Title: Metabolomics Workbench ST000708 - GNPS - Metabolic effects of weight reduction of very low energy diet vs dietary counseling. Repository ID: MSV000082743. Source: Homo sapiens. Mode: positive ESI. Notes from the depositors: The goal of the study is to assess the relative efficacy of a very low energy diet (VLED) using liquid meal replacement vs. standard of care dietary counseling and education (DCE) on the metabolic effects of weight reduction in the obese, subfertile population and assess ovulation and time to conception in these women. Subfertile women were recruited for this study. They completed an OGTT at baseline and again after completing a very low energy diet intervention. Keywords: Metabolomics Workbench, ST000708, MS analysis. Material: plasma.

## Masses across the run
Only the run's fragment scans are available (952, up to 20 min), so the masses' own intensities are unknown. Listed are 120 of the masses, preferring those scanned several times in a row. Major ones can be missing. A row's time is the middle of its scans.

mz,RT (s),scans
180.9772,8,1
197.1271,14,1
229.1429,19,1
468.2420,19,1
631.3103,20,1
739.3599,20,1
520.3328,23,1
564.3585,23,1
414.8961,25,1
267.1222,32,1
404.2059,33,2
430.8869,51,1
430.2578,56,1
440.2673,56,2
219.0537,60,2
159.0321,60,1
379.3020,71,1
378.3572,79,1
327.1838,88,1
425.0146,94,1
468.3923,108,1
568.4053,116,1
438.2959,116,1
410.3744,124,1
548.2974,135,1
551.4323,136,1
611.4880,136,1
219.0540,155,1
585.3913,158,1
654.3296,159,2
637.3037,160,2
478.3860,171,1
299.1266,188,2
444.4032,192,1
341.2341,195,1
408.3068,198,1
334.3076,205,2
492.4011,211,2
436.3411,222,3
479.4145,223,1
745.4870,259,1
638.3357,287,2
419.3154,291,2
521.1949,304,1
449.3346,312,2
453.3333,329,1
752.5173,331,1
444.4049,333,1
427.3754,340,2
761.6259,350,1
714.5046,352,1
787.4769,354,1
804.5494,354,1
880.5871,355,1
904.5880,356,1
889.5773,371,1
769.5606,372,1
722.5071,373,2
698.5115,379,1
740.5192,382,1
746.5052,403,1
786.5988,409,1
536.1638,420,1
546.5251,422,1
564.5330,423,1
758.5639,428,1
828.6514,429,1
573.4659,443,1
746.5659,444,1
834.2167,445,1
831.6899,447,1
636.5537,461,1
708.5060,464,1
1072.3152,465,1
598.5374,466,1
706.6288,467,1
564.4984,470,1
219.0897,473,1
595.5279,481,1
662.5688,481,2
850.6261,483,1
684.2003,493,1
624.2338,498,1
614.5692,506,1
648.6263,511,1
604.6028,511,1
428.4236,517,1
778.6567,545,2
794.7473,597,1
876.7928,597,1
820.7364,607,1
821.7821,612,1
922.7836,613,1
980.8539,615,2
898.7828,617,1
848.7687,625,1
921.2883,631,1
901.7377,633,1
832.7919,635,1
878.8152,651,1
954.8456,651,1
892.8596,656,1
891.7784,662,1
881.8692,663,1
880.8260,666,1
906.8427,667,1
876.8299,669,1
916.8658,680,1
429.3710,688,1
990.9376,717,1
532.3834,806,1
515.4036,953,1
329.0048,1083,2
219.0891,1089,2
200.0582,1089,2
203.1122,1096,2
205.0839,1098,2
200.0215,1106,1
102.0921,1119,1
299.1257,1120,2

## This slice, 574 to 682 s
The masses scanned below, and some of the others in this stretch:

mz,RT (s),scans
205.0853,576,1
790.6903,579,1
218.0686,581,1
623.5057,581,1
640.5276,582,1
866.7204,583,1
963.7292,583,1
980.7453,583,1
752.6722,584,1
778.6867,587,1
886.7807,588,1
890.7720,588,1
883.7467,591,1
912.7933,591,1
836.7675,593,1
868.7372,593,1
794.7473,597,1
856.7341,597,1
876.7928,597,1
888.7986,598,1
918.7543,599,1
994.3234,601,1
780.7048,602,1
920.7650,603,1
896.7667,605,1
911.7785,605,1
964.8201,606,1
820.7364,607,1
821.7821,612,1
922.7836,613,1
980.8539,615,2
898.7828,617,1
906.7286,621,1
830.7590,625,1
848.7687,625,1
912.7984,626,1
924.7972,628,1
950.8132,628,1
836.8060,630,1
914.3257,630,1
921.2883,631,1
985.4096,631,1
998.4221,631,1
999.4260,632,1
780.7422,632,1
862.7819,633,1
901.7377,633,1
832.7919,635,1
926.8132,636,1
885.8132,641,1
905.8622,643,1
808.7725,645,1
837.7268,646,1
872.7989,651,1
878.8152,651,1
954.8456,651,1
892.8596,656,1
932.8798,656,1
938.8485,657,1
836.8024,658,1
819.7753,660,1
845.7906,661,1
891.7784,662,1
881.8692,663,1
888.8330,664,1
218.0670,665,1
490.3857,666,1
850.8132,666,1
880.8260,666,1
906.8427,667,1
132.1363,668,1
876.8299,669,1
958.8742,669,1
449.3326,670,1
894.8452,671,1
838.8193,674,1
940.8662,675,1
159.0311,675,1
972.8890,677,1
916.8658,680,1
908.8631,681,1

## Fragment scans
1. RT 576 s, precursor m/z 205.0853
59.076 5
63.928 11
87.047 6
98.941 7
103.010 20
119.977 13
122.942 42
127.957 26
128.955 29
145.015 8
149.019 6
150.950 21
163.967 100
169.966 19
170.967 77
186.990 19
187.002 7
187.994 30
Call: Ion formula probably C12H13O3+. The call may need more than this one scan. Much of the strong signal is not assigned to this ion.

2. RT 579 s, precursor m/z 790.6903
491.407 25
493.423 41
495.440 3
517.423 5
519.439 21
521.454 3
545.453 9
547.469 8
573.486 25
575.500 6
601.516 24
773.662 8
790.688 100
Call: Level 3: TG 46:3 | C49H88O6 | [M+NH4]+.
Peaks: 491.407: C31H55O4+; 493.423: C31H57O4+; 495.440: C31H59O4+; 517.423: C33H57O4+; 519.439: C33H59O4+; 521.454: C33H61O4+; 545.453: C35H61O4+; 547.469: C35H63O4+; 573.486: C37H65O4+; 575.500: C37H67O4+; 601.516: C39H69O4+; 773.662: C49H89O6+; 790.688: C49H92NO6+ precursor

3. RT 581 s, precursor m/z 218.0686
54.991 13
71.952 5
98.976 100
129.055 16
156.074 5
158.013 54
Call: Likely calcium adduct ion: CaC5H17NO4Na+.

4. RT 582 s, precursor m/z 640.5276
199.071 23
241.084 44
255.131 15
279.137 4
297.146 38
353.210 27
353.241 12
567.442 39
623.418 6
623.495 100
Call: Ion formula probably C41H70NO4+. This ion alone may not settle the call.

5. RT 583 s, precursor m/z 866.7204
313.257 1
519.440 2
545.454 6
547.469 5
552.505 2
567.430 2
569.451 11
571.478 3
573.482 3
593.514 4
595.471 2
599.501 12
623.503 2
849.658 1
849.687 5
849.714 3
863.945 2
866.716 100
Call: The ion is C55H96NO6+.
Peaks: 519.440: C33H59O4+; 545.454: C35H61O4+; 547.469: C35H63O4+; 567.430: C36H57NO4+•; 595.471: C39H63O4+; 599.501: C39H67O4+; 623.503: C41H67O4+; 849.714: C55H95NO5+•; 866.716: C55H96NO6+ precursor

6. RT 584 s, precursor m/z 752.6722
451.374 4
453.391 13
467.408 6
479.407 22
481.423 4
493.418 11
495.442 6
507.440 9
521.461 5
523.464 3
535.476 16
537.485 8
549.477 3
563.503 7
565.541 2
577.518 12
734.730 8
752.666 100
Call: Lipid: TG 43:1 (C46H86O6, [M+NH4]+).
Peaks: 453.391: C28H53O4+; 467.408: C29H55O4+; 479.407: C30H55O4+; 481.423: C30H57O4+; 507.440: C32H59O4+; 537.485: C34H65O4+; 563.503: C36H67O4+; 577.518: C37H69O4+; 752.666: C46H90NO6+ precursor

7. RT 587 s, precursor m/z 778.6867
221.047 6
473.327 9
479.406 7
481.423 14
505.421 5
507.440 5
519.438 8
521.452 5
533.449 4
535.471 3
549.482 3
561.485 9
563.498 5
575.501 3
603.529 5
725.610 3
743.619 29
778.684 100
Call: Formula only (level 4): ion C48H92NO6+; adduct uncertain.
Peaks: 479.406: C30H55O4+; 481.423: C30H57O4+; 507.440: C32H59O4+; 519.438: C33H59O4+; 521.452: C33H61O4+; 535.471: C34H63O4+; 561.485: C36H65O4+; 575.501: C37H67O4+; 778.684: C48H92NO6+ precursor

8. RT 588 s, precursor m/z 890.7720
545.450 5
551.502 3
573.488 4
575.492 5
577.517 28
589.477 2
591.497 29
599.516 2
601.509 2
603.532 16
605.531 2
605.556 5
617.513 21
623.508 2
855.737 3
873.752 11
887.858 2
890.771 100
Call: [M+NH4]+ of C55H100O7. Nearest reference: TG 52:3;O; the fit is partial.
Peaks: 577.517: C37H69O4+; 591.497: C37H67O5+; 617.513: C39H69O5+; 855.737: C55H99O6+; 873.752: C55H101O7+; 890.771: C55H104NO7+ precursor

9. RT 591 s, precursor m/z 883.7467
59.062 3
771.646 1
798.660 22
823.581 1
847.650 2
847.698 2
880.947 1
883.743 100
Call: The ion is C55H99N2O6+. This ion alone may not settle the call.
Peaks: 771.646: C49H87O6+; 798.660: C50H88NO6+; 883.743: C55H99N2O6+ precursor

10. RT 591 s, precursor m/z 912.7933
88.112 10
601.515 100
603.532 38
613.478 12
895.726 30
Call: The ion is C58H106NO6+. Class: Glycerolipids.
Peaks: 601.515: C39H69O4+; 603.532: C39H71O4+; 613.478: C39H65O5+

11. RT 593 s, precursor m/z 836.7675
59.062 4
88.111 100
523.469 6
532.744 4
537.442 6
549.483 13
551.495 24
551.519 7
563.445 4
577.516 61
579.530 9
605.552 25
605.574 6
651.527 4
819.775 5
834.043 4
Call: The ion is C52H102NO6+.
Peaks: 523.469: C33H63O4+; 549.483: C35H65O4+; 577.516: C37H69O4+; 579.530: C37H71O4+; 605.552: C39H73O4+

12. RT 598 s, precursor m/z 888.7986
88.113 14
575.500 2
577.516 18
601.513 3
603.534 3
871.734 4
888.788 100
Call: The ion is C56H106NO6+. Class: Glycerolipids.
Peaks: 575.500: C37H67O4+; 577.516: C37H69O4+; 603.534: C39H71O4+; 888.788: C56H106NO6+ precursor

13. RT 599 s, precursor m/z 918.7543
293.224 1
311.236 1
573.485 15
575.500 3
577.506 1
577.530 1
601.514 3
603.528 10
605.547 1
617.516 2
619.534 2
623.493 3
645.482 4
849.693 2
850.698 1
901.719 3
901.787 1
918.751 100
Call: Lipid: TG 56:9 (C59H96O6, [M+NH4]+).
Peaks: 293.224: C22H29+; 311.236: C22H31O+; 573.485: C37H65O4+; 575.500: C37H67O4+; 577.530: C41H69O+; 605.547: C39H73O4+; 619.534: C42H69NO2+•; 849.693: C55H93O6+; 918.751: C59H100NO6+ precursor

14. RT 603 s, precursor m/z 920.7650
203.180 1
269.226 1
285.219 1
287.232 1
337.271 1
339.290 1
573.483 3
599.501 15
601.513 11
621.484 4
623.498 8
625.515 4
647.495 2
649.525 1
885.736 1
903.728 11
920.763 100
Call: The ion is C59H102NO6+.

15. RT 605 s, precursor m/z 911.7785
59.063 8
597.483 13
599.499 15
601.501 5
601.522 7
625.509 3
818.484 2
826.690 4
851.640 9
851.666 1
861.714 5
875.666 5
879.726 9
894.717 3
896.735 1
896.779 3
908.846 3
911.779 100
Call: The ion is C57H103N2O6+. This ion alone may not settle the call.
Peaks: 601.501: C38H67NO4+•; 826.690: C52H92NO6+; 861.714: C56H95NO5+•; 879.726: C56H97NO6+•; 911.779: C57H103N2O6+ precursor

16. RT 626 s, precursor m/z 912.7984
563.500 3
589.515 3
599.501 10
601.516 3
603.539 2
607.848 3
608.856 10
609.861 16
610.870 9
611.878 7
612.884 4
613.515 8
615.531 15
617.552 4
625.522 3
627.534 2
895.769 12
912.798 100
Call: triacylglycerol; TG 55:5; C58H102O6; [M+NH4]+.
Peaks: 563.500: C36H67O4+; 589.515: C38H69O4+; 599.501: C39H67O4+; 601.516: C39H69O4+; 613.515: C40H69O4+; 615.531: C40H71O4+; 627.534: C41H71O4+; 895.769: C58H103O6+; 912.798: C58H106NO6+ precursor

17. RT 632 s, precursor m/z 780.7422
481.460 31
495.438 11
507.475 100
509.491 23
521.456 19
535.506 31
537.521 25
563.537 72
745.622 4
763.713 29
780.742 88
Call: Likely formula C49H94O5 ([M+NH4]+, ion C49H98NO5+). Class: Glycerolipids.
Peaks: 481.460: C31H61O3+; 495.438: C31H59O4+; 507.475: C33H63O3+; 509.491: C33H65O3+; 535.506: C35H67O3+; 537.521: C35H69O3+; 563.537: C37H71O3+; 763.713: C49H95O5+; 780.742: C49H98NO5+ precursor

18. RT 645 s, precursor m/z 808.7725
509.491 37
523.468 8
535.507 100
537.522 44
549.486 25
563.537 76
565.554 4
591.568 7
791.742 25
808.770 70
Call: Likely formula C51H98O5 ([M+NH4]+, ion C51H102NO5+). Class: Glycerolipids.
Peaks: 509.491: C33H65O3+; 523.468: C33H63O4+; 535.507: C35H67O3+; 537.522: C35H69O3+; 563.537: C37H71O3+; 565.554: C37H73O3+; 591.568: C39H75O3+; 791.742: C51H99O5+; 808.770: C51H102NO5+ precursor

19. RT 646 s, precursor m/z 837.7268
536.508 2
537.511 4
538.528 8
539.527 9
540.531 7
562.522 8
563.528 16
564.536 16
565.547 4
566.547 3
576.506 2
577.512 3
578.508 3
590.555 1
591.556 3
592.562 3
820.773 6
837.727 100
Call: Ion formula probably C53H98NaO5+. This ion alone may not settle the call.

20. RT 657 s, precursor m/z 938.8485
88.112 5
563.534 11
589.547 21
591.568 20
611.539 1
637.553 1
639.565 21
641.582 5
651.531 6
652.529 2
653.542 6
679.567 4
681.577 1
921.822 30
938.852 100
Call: Neutral losses: NH3 to 921.822. Low-mass fragments fit 88.112 C5H14N+.

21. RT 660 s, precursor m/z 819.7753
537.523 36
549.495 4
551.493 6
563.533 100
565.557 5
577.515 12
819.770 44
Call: Ion formula probably C53H103O5+. This ion alone may not settle the call. Much of the strong signal is not assigned to this ion.

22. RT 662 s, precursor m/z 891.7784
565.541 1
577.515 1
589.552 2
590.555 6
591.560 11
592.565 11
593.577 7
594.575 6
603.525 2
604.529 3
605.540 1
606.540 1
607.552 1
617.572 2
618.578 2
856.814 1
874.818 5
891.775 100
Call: Ion formula probably C57H104NaO5+. This ion alone may not settle the call.

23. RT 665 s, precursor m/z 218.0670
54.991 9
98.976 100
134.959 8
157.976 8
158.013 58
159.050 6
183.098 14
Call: Likely calcium adduct ion: CaC5H17NO4Na+.

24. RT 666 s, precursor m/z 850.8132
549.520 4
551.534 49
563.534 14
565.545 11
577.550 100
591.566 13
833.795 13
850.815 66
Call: Ion formula probably C54H108NO5+.
Peaks: 549.520: C36H69O3+; 577.550: C38H73O3+; 833.795: C54H105O5+; 850.815: C54H108NO5+ precursor

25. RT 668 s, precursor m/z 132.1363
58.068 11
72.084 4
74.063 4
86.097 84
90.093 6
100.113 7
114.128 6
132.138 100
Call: Unassigned.

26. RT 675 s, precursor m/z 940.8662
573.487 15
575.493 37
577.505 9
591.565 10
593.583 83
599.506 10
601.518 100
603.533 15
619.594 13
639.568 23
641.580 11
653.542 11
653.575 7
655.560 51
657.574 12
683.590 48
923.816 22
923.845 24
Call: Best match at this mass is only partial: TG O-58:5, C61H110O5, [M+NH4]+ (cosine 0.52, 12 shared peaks).

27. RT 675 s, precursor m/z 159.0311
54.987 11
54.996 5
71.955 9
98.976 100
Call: Reads as inorganic or metal-containing ion.

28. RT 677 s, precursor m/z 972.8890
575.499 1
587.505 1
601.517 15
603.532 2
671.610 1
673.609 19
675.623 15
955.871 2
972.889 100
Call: triacylglycerol; TG 59:3; C62H114O6; [M+NH4]+. Sum composition; the individual chains are not resolved.
Peaks: 575.499: C37H67O4+; 601.517: C39H69O4+; 603.532: C39H71O4+; 673.609: C44H81O4+; 675.623: C44H83O4+; 955.871: C62H115O6+; 972.889: C62H118NO6+ precursor

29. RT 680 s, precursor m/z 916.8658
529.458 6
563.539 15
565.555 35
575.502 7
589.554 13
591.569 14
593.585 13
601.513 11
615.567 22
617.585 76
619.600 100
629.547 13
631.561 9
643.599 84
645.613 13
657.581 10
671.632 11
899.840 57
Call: Likely formula C59H110O5 ([M+NH4]+, ion C59H114NO5+).
Peaks: 563.539: C37H71O3+; 565.555: C37H73O3+; 575.502: C37H67O4+; 589.554: C39H73O3+; 591.569: C39H75O3+; 593.585: C39H77O3+; 615.567: C41H75O3+; 617.585: C41H77O3+; 619.600: C41H79O3+; 631.561: C41H75O4+; 643.599: C43H79O3+; 645.613: C43H81O3+; 671.632: C45H83O3+; 899.840: C59H111O5+

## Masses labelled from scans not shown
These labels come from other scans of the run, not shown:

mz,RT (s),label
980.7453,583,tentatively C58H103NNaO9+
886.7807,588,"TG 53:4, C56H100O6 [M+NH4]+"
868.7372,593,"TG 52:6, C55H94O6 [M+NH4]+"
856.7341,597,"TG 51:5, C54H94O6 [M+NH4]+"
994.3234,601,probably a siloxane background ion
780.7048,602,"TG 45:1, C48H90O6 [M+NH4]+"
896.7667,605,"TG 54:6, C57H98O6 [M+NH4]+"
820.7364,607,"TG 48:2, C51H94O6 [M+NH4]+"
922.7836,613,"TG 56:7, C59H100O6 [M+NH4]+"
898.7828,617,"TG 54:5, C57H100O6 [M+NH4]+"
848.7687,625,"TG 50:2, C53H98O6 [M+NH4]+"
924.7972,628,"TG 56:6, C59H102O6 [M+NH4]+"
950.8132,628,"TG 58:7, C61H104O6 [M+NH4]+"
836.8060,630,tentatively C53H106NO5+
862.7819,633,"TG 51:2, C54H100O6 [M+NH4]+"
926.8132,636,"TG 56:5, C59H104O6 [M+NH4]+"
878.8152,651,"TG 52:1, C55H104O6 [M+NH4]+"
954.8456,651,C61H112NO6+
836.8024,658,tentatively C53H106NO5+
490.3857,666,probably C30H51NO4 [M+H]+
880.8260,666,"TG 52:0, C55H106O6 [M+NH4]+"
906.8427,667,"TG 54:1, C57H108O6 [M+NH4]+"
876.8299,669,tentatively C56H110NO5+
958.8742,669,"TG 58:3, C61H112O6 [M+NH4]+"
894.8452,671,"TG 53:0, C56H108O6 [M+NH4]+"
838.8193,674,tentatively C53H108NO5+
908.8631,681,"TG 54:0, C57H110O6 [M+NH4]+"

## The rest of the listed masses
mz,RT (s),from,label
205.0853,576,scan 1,tentatively C12H13O3+ (the spectrum may be mixed)
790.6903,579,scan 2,"TG 46:3, C49H88O6 [M+NH4]+"
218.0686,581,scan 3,probably a calcium adduct ion
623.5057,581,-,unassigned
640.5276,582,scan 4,tentatively C41H70NO4+
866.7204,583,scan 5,C55H96NO6+
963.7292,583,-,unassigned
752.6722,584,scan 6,"TG 43:1, C46H86O6 [M+NH4]+"
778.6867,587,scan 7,C48H92NO6+
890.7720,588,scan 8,"tentatively TG 52:3;O or an isomer, C55H100O7 [M+NH4]+"
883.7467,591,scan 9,probably C55H99N2O6+
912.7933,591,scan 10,C58H106NO6+
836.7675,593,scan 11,C52H102NO6+
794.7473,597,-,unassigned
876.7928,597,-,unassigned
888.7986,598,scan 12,C56H106NO6+
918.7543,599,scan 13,"TG 56:9, C59H96O6 [M+NH4]+"
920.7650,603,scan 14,probably C59H102NO6+
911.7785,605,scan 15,probably C57H103N2O6+
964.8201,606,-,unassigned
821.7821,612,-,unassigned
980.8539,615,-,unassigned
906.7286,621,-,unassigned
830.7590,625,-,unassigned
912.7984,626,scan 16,"TG 55:5, C58H102O6 [M+NH4]+"
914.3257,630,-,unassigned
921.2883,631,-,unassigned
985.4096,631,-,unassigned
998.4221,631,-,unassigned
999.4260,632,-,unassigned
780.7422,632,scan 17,probably C49H94O5 [M+NH4]+
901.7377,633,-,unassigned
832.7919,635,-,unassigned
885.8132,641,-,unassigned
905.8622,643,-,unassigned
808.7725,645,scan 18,probably C51H98O5 [M+NH4]+
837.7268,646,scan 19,tentatively C53H98NaO5+
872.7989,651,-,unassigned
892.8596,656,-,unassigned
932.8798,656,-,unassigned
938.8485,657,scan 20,unassigned
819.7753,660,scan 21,tentatively C53H103O5+ (the spectrum may be mixed)
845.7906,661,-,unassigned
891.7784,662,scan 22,tentatively C57H104NaO5+
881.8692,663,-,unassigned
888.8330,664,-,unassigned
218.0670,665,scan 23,probably a calcium adduct ion
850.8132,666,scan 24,tentatively C54H108NO5+
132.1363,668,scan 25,unassigned
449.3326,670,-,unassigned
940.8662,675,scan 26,unassigned
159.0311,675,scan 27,probably an inorganic or metal-containing ion
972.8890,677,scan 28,"TG 59:3, C62H114O6 [M+NH4]+"
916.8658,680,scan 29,probably C59H110O5 [M+NH4]+